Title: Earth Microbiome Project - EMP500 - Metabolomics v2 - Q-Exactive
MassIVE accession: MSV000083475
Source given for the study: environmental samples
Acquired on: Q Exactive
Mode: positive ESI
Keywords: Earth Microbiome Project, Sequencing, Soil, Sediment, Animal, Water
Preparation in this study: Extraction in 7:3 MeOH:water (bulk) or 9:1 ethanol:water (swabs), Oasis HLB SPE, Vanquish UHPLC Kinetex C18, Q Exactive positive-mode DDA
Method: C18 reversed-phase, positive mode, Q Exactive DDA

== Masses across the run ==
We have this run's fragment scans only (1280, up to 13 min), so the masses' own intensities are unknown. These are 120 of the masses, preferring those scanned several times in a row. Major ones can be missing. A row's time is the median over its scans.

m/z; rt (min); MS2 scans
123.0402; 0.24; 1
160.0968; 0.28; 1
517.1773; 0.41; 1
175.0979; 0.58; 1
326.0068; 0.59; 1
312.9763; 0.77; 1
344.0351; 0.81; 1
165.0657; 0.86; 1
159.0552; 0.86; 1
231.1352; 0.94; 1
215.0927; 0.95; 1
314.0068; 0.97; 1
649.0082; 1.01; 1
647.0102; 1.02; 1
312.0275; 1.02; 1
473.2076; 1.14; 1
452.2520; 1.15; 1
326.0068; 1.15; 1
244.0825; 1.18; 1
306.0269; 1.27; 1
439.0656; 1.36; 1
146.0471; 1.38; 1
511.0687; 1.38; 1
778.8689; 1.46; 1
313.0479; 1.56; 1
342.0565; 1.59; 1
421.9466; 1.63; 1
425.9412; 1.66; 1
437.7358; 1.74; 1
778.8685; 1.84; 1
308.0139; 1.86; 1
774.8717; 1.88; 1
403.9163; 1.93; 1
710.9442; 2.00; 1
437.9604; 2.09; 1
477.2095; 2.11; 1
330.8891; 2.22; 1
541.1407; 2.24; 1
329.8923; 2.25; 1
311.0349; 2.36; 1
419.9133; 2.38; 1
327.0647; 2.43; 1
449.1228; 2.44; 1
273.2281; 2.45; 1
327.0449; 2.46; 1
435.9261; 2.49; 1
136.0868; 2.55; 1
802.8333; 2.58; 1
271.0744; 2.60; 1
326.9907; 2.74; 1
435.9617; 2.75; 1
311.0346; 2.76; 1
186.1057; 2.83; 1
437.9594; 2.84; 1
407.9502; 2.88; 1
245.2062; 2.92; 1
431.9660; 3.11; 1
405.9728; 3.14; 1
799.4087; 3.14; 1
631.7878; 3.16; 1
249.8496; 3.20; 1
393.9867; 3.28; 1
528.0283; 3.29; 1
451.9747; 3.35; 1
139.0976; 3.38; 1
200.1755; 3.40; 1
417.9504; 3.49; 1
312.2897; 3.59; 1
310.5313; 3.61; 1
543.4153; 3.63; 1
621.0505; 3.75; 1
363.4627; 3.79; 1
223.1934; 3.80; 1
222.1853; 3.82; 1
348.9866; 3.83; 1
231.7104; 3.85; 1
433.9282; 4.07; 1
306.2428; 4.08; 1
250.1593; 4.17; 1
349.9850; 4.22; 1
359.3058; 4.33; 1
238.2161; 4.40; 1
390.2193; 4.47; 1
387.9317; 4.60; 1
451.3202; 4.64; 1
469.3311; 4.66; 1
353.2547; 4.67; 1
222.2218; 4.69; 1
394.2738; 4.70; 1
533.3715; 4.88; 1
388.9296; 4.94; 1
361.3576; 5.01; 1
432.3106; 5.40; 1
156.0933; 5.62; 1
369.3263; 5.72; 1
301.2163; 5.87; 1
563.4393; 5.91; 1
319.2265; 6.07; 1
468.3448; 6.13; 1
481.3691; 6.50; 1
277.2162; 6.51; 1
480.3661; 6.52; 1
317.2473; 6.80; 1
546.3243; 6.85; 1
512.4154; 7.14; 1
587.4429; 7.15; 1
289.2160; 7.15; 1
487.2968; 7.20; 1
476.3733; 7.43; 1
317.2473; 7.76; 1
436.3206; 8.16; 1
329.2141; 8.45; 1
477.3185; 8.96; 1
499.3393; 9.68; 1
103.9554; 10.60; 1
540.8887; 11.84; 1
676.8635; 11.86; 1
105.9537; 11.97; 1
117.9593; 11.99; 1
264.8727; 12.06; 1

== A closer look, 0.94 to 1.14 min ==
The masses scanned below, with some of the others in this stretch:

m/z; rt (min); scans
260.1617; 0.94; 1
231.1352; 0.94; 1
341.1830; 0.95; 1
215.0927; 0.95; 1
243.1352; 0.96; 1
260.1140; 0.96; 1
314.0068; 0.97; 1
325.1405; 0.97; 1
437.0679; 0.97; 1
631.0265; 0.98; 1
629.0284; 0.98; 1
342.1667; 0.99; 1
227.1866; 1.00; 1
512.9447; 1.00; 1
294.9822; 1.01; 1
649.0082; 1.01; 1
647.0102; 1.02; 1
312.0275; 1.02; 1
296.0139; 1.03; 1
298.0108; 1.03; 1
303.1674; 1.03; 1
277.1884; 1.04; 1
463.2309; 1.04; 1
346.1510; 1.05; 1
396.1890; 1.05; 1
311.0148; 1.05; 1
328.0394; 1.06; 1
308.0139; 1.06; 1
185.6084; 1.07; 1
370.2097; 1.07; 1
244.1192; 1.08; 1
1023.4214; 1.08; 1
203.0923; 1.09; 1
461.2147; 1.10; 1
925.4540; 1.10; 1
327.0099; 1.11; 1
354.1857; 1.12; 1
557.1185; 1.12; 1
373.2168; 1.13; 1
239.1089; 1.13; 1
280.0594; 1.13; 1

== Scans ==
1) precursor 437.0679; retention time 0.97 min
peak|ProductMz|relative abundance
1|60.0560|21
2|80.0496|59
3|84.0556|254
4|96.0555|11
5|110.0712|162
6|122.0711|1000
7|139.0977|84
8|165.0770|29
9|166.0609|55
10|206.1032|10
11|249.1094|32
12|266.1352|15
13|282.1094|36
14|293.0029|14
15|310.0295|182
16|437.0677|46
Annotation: Fragments with one fitting formula: 139.0977 C6H11N4+, 122.0711 C6H8N3+, 110.0712 C5H8N3+, 84.0556 C3H6N3+, 80.0496 C5H6N+.

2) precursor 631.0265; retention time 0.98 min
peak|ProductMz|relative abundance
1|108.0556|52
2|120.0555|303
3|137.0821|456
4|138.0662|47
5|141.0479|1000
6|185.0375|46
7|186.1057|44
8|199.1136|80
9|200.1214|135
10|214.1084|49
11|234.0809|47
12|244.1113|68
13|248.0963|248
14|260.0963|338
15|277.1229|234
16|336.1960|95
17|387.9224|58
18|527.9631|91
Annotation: Fragments with one fitting formula: 137.0821 C6H9N4+, 120.0555 C6H6N3+, 108.0556 C5H6N3+.

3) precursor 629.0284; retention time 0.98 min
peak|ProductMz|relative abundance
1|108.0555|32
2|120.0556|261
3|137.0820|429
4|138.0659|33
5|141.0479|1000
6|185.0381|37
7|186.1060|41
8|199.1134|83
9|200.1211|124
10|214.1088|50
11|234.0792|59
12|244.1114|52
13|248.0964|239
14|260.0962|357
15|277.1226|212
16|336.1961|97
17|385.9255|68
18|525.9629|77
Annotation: Fragments with one fitting formula: 137.0820 C6H9N4+, 120.0556 C6H6N3+.

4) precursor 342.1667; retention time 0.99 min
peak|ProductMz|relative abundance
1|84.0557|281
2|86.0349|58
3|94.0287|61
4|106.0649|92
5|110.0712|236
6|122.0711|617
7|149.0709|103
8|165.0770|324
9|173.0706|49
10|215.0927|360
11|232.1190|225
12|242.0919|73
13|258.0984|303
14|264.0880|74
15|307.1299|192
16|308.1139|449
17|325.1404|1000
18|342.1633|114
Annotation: Formula candidates: C16H28N3OS2+, score 0.80. If right, neutral C16H27N3OS2, [M+H]+. Assuming C16H28N3OS2+: assigned ions: 325.1404 C16H25N2OS2+, 307.1299 C16H23N2S2+, 264.0880 C14H18NS2+, 258.0984 C12H20NOS2+, 232.1190 C11H22NS2+, 215.0927 C11H19S2+, 173.0706 C10H9N2O+, 165.0770 C7H17S2+, 149.0709 C8H9N2O+, 122.0711 C6H8N3+, 110.0712 C5H8N3+, 106.0649 C7H8N+, 94.0287 C5H4NO+, 84.0557 C3H6N3+. Precursor loses NH3 to 325.1404, H2O + NH3 to 307.1299.

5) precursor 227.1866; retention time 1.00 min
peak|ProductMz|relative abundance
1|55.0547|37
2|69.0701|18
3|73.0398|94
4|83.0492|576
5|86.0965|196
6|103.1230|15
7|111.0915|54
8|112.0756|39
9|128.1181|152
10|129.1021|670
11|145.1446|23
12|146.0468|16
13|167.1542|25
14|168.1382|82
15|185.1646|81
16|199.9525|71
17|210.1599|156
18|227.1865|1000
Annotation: Likely formula C11H22N4O ([M+H]+, ion C11H23N4O+).
Chance of each structure for C11H22N4O [M+H]+: CC(C)=CC(=O)NCCCCCNC(=N)N (in silico): 0.15 | none of these: 0.85
Annotated peaks: 55.0547 = C4H7+ (loss of C7H16N4O) | 73.0398 = C2H5N2O+ (loss of C9H18N2) | 83.0492 = C5H7O+ (loss of C6H16N4) | 86.0965 = C5H12N+ (loss of C6H11N3O) | 111.0915 = C6H11N2+ (loss of C5H12N2O) | 112.0756 = C6H10NO+ (loss of C5H13N3) | 128.1181 = C6H14N3+ (loss of C5H9NO) | 129.1021 = C6H13N2O+ (loss of C5H10N2) | 168.1382 = C10H18NO+ (loss of CH5N3) | 185.1646 = C10H21N2O+ (loss of CH2N2) | 210.1599 = C11H20N3O+ (loss of NH3) | 227.1865 = C11H23N4O+ precursor

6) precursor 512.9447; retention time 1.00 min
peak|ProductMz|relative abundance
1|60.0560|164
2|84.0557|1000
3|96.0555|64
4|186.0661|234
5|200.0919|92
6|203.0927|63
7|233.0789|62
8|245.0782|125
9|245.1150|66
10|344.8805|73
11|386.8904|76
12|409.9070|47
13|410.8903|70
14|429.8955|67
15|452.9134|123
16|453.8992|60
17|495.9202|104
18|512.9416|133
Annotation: Fragments with one fitting formula: 96.0555 C4H6N3+, 84.0557 C3H6N3+.

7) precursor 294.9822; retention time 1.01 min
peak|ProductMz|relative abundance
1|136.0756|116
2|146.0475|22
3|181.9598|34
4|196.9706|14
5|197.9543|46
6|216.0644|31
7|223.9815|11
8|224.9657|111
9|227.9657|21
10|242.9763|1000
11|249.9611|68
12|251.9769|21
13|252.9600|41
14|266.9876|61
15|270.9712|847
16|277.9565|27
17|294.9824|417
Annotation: Likely inorganic or metal-containing ion.

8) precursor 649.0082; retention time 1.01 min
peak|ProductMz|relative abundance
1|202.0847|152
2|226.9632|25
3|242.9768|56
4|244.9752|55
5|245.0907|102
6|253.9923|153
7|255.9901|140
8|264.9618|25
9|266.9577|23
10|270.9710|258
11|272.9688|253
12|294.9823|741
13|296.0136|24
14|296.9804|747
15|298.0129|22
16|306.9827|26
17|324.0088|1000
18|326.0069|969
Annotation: Tentative composition C22H21Br2N10O4+. What was isolated is the M+2 isotope of that ion.

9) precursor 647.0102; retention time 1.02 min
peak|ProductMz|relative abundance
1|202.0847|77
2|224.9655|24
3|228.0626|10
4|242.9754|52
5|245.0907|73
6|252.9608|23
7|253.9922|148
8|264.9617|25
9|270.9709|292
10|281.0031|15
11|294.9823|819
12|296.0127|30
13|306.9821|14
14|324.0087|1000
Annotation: The ion is C22H21Br2N10O4+.
Annotated peaks: 242.9754 = C8H8BrN2O2+ | 253.9922 = C9H9BrN3O+ | 270.9709 = C9H8BrN2O3+ | 294.9823 = C10H8BrN4O2+ | 324.0087 = C11H11BrN5O2+

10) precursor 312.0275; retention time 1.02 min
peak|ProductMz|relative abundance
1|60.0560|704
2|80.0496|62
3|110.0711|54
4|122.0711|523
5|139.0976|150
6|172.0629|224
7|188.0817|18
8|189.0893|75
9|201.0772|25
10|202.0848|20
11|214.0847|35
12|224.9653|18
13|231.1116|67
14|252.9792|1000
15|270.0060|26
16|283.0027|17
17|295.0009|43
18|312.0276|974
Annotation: Formula candidates: C11H10N3O6S+, score 0.17. Fragments with one fitting formula: 122.0711 C6H8N3+, 110.0711 C5H8N3+, 80.0496 C5H6N+.

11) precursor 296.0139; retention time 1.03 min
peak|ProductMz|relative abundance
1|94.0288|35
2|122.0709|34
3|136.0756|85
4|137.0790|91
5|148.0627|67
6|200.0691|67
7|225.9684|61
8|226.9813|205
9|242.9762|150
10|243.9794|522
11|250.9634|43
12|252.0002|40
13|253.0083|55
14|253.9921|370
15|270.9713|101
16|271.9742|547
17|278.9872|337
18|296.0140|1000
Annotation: Precursor loses NH3 to 278.9872, HNCO to 253.0083. Fragments with one fitting formula: 94.0288 C5H4NO+.

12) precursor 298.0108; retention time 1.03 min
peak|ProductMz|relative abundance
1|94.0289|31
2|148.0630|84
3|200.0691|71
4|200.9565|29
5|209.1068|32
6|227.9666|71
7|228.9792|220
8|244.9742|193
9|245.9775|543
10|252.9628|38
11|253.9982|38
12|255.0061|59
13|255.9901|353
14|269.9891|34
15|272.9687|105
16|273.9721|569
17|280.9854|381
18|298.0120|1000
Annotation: Precursor loses NH3 to 280.9854, HNCO to 255.0061. Fragments with one fitting formula: 94.0289 C5H4NO+.

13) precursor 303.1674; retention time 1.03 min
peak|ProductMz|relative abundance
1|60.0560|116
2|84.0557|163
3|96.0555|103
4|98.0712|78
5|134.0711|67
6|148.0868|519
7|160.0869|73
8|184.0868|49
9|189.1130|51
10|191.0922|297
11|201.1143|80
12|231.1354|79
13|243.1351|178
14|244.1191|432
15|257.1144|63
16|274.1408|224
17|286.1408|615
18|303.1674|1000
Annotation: Likely formula C13H18N8O ([M+H]+, ion C13H19N8O+).
Annotated peaks: 84.0557 = C3H6N3+ | 96.0555 = C4H6N3+ | 98.0712 = C4H8N3+ | 134.0711 = C7H8N3+ (loss of C6H11N5O) | 148.0868 = C8H10N3+ (loss of C5H9N5O) | 160.0869 = C9H10N3+ (loss of C4H9N5O) | 189.1130 = C10H13N4+ (loss of C3H6N4O) | 191.0922 = C9H11N4O+ (loss of C4H8N4) | 201.1143 = C11H13N4+ (loss of C2H6N4O) | 231.1354 = C11H15N6+ (loss of C2H4N2O) | 243.1351 = C12H15N6+ (loss of CH4N2O) | 244.1191 = C12H14N5O+ (loss of CH5N3) | 257.1144 = C12H13N6O+ (loss of CH6N2) | 274.1408 = C12H16N7O+ (loss of CH3N) | 286.1408 = C13H16N7O+ (loss of NH3) | 303.1674 = C13H19N8O+ precursor

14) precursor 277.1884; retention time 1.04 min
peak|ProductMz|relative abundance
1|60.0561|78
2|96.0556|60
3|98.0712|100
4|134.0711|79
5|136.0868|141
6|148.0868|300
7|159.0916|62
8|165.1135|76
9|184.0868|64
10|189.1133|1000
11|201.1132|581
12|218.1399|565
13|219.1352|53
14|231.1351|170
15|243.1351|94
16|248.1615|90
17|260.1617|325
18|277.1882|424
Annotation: Likely formula C12H20N8 ([M+H]+, ion C12H21N8+).
Annotated peaks: 96.0556 = C4H6N3+ (loss of C8H15N5) | 98.0712 = C4H8N3+ (loss of C8H13N5) | 134.0711 = C7H8N3+ (loss of C5H13N5) | 136.0868 = C7H10N3+ (loss of C5H11N5) | 148.0868 = C8H10N3+ (loss of C4H11N5) | 165.1135 = C8H13N4+ (loss of C4H8N4) | 189.1133 = C10H13N4+ (loss of C2H8N4) | 218.1399 = C11H16N5+ (loss of CH5N3) | 219.1352 = C10H15N6+ (loss of C2H6N2) | 231.1351 = C11H15N6+ (loss of CH6N2) | 248.1615 = C11H18N7+ (loss of CH3N) | 260.1617 = C12H18N7+ (loss of NH3) | 277.1882 = C12H21N8+ precursor

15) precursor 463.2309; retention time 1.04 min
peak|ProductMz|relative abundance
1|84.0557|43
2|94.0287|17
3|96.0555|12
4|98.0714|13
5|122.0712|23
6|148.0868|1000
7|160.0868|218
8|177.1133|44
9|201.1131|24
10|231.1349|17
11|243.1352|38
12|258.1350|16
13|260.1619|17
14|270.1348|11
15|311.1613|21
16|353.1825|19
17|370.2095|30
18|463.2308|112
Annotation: [M+H]+ of C22H26N10O2; best candidate, uncertain: N=c1[nH]cc(C2C(CNC(=O)c3ccc[nH]3)C(CNC(=O)c3ccc[nH]3)C2c2c[nH]c(=N)[nH]2)[nH]1.
Chance of each structure for C22H26N10O2 [M+H]+: N=c1[nH]cc(C2C(CNC(=O)c3ccc[nH]3)C(CNC(=O)c3ccc[nH]3)C2c2c[nH]c(=N)[nH]2)[nH]1: 0.64 | none of these: 0.36
Annotated peaks: 84.0557 = C3H6N3+ | 148.0868 = C8H10N3+ | 160.0868 = C9H10N3+ | 463.2308 = C22H27N10O2+ precursor

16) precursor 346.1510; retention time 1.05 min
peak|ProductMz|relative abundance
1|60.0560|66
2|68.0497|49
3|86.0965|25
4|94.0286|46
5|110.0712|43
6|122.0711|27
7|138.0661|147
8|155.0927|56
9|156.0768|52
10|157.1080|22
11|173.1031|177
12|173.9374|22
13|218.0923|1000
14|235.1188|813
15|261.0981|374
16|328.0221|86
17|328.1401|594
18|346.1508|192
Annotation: The ion is C16H20N5O4+.
Annotated peaks: 68.0497 = C4H6N+ | 94.0286 = C5H4NO+ | 110.0712 = C5H8N3+ | 138.0661 = C6H8N3O+ | 155.0927 = C6H11N4O+ (loss of C10H9NO3) | 156.0768 = C6H10N3O2+ (loss of C10H10N2O2) | 173.1031 = C6H13N4O2+ (loss of C10H7NO2) | 218.0923 = C11H12N3O2+ (loss of C5H8N2O2) | 235.1188 = C11H15N4O2+ (loss of C5H5NO2) | 261.0981 = C12H13N4O3+ (loss of C4H7NO) | 328.1401 = C16H18N5O3+ (loss of H2O) | 346.1508 = C16H20N5O4+ precursor

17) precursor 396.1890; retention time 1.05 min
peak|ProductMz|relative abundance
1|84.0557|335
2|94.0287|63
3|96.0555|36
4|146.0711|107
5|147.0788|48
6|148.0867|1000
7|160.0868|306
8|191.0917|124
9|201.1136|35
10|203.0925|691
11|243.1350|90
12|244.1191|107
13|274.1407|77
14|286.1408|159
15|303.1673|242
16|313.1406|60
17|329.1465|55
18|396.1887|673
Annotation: Fragments with one fitting formula: 160.0868 C9H10N3+, 148.0867 C8H10N3+, 146.0711 C8H8N3+, 94.0287 C5H4NO+, 84.0557 C3H6N3+.

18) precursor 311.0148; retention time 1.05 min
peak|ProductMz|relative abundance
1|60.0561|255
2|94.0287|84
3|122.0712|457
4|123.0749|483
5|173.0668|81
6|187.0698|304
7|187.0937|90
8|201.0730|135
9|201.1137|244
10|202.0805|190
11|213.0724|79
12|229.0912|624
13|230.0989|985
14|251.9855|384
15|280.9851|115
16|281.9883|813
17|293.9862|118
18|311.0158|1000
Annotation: Fragments with one fitting formula: 94.0287 C5H4NO+.

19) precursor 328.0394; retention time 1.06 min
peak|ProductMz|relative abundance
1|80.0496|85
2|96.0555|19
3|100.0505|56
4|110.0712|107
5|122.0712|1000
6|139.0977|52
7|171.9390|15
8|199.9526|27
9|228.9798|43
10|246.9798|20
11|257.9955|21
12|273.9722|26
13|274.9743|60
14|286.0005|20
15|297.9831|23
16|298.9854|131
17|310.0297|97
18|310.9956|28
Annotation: Likely formula C11H14BrN5O2 ([M+H]+, ion C11H15BrN5O2+).
Annotated peaks: 80.0496 = C5H6N+ | 100.0505 = C3H6N3O+ | 110.0712 = C5H8N3+ | 122.0712 = C6H8N3+ | 139.0977 = C6H11N4+ (loss of C5H4BrNO2) | 310.0297 = C11H13BrN5O+ (loss of H2O)

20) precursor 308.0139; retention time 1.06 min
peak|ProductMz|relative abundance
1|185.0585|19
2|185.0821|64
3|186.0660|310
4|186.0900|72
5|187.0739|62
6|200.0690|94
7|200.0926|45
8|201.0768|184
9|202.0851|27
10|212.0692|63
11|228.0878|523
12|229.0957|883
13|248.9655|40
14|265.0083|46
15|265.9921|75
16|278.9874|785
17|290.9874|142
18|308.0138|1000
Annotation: Likely formula C11H10BrN5O ([M+H]+, ion C11H11BrN5O+).
Chance of each structure for C11H10BrN5O [M+H]+: 2-debromostevensine, N=c1[nH]cc(C2=CCNC(=O)c3[nH]cc(Br)c32)[nH]1: 0.11 | O=C1CN=c2c(Br)c(NC3=NCCN3)ccc2=N1: 0.04 | none of these: 0.85
Annotated peaks: 185.0821 = C10H9N4+ (loss of CH2BrNO) | 186.0660 = C10H8N3O+ (loss of CH3BrN2) | 200.0690 = C10H8N4O+• | 200.0926 = C10H10N5+ (loss of CHBrO) | 201.0768 = C10H9N4O+ (loss of CH2BrN) | 228.0878 = C11H10N5O+ (loss of HBr) | 229.0957 = C11H11N5O+• | 248.9655 = C10H6BrN2O+ (loss of CH5N3) | 265.0083 = C10H10BrN4+ (loss of HNCO) | 265.9921 = C10H9BrN3O+ (loss of CH2N2) | 278.9874 = C10H8BrN4O+ (loss of CH3N) | 290.9874 = C11H8BrN4O+ (loss of NH3) | 308.0138 = C11H11BrN5O+ precursor

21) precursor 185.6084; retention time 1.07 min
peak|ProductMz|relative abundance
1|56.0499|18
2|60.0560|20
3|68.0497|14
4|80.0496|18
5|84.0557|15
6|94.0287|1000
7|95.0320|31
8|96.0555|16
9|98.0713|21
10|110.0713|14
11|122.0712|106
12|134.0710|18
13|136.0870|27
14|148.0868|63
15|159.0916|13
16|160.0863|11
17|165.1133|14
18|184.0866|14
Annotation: No confident match or formula.

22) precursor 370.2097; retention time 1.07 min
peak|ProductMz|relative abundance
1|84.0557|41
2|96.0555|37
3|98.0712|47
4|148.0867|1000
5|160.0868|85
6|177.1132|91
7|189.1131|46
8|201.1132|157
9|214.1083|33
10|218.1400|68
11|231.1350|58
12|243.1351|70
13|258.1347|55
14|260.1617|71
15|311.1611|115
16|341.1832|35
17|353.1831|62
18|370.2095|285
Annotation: Likely formula C17H23N9O ([M+H]+, ion C17H24N9O+).
Annotated peaks: 84.0557 = C3H6N3+ | 98.0712 = C4H8N3+ | 148.0867 = C8H10N3+ | 160.0868 = C9H10N3+ | 189.1131 = C10H13N4+ (loss of C7H11N5O) | 201.1132 = C11H13N4+ (loss of C6H11N5O) | 218.1400 = C11H16N5+ (loss of C6H8N4O) | 231.1350 = C11H15N6+ (loss of C6H9N3O) | 243.1351 = C12H15N6+ (loss of C5H9N3O) | 258.1347 = C13H16N5O+ (loss of C4H8N4) | 260.1617 = C12H18N7+ (loss of C5H6N2O) | 311.1611 = C16H19N6O+ (loss of CH5N3) | 353.1831 = C17H21N8O+ (loss of NH3) | 370.2095 = C17H24N9O+ precursor

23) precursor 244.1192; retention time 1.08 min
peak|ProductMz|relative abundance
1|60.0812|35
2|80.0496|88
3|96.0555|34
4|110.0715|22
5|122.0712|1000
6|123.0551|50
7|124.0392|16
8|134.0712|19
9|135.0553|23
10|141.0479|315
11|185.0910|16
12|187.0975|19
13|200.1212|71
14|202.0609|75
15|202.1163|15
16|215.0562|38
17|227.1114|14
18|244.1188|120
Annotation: Tentative composition C12H14N5O+.
Annotated peaks: 80.0496 = C5H6N+ (loss of C7H8N4O) | 122.0712 = C6H8N3+ (loss of C6H6N2O) | 123.0551 = C6H7N2O+ (loss of C6H7N3) | 244.1188 = C12H14N5O+ precursor

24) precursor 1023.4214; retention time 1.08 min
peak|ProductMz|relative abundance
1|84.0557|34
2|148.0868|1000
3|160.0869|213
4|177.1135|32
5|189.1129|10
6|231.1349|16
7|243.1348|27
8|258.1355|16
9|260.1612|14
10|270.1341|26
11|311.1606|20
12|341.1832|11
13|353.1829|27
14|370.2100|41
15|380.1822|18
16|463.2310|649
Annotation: Fragments with one fitting formula: 160.0869 C9H10N3+, 148.0868 C8H10N3+.

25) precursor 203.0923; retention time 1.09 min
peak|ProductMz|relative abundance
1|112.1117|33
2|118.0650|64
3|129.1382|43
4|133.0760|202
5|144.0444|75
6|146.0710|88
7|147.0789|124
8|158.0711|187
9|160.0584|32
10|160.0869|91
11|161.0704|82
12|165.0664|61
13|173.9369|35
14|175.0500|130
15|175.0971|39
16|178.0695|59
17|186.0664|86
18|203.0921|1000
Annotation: Likely formula C10H10N4O ([M+H]+, ion C10H11N4O+).
Annotated peaks: 118.0650 = C8H8N+ (loss of C2H3N3O) | 133.0760 = C8H9N2+ (loss of C2H2N2O) | 144.0444 = C9H6NO+ (loss of CH5N3) | 146.0710 = C8H8N3+ (loss of C2H3NO) | 147.0789 = C8H9N3+• | 158.0711 = C9H8N3+ (loss of CH3NO) | 160.0869 = C9H10N3+ (loss of HNCO) | 161.0704 = C9H9N2O+ (loss of CH2N2) | 175.0971 = C9H11N4+ (loss of CO) | 186.0664 = C10H8N3O+ (loss of NH3) | 203.0921 = C10H11N4O+ precursor

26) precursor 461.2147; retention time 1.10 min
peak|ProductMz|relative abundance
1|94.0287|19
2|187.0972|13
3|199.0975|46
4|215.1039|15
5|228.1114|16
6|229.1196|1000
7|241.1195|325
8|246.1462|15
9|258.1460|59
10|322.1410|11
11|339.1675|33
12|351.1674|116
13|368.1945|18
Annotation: Unassigned.

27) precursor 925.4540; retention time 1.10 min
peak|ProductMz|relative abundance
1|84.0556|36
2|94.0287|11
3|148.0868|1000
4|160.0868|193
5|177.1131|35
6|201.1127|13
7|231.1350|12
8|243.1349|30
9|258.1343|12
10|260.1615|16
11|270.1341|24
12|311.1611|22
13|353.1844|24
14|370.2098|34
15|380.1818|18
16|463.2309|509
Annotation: Possibly a dimer of the ion at 463.2309. Fragments with one fitting formula: 160.0868 C9H10N3+, 148.0868 C8H10N3+.

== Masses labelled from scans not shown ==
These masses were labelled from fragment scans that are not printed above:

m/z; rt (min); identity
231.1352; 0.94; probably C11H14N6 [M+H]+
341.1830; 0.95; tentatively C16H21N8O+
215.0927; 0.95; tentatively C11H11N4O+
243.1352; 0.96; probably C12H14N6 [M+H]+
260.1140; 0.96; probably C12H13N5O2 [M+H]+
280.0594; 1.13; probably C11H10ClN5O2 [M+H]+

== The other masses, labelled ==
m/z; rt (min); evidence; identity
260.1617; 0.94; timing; probably [M+NH4]+ of the molecule that gives 243.1352 (C12H14N6)
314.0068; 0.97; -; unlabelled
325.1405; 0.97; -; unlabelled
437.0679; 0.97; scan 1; unlabelled
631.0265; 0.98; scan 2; unlabelled
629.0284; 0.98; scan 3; unlabelled
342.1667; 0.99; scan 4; unlabelled
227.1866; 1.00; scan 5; probably C11H22N4O [M+H]+
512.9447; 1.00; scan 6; unlabelled
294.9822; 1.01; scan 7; probably an inorganic or metal-containing ion
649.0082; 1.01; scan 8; perhaps an isotope peak of C22H21Br2N10O4+
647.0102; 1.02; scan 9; C22H21Br2N10O4+
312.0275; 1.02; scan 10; unlabelled
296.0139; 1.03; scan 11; unlabelled
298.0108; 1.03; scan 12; unlabelled
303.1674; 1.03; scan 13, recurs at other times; probably C13H18N8O [M+H]+ (perhaps background, or a peak's tail)
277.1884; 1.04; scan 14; probably C12H20N8 [M+H]+
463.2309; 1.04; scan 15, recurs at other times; tentatively N=c1[nH]cc(C2C(CNC(=O)c3ccc[nH]3)C(CNC(=O)c3ccc[nH]3)C2c2c[nH]c(=N)[nH]2)[nH]1, C22H26N10O2 [M+H]+ (perhaps background, or a peak's tail)
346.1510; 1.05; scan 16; C16H20N5O4+
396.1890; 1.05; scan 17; unlabelled
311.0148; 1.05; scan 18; unlabelled
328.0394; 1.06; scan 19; probably C11H14BrN5O2 [M+H]+
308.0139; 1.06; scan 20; probably C11H10BrN5O [M+H]+
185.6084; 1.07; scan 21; unlabelled
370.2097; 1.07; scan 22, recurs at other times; probably C17H23N9O [M+H]+ (perhaps background, or a peak's tail)
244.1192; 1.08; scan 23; tentatively C12H14N5O+
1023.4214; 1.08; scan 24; unlabelled
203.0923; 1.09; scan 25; probably C10H10N4O [M+H]+
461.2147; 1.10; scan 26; unlabelled
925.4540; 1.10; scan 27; unlabelled
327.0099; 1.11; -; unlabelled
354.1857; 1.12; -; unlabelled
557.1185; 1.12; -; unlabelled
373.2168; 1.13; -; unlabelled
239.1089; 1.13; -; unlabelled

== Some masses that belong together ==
- At 0.96 min, 2 masses probably come from one molecule, C12H14N6: 243.1352 [M+H]+ and 260.1617 [M+NH4]+.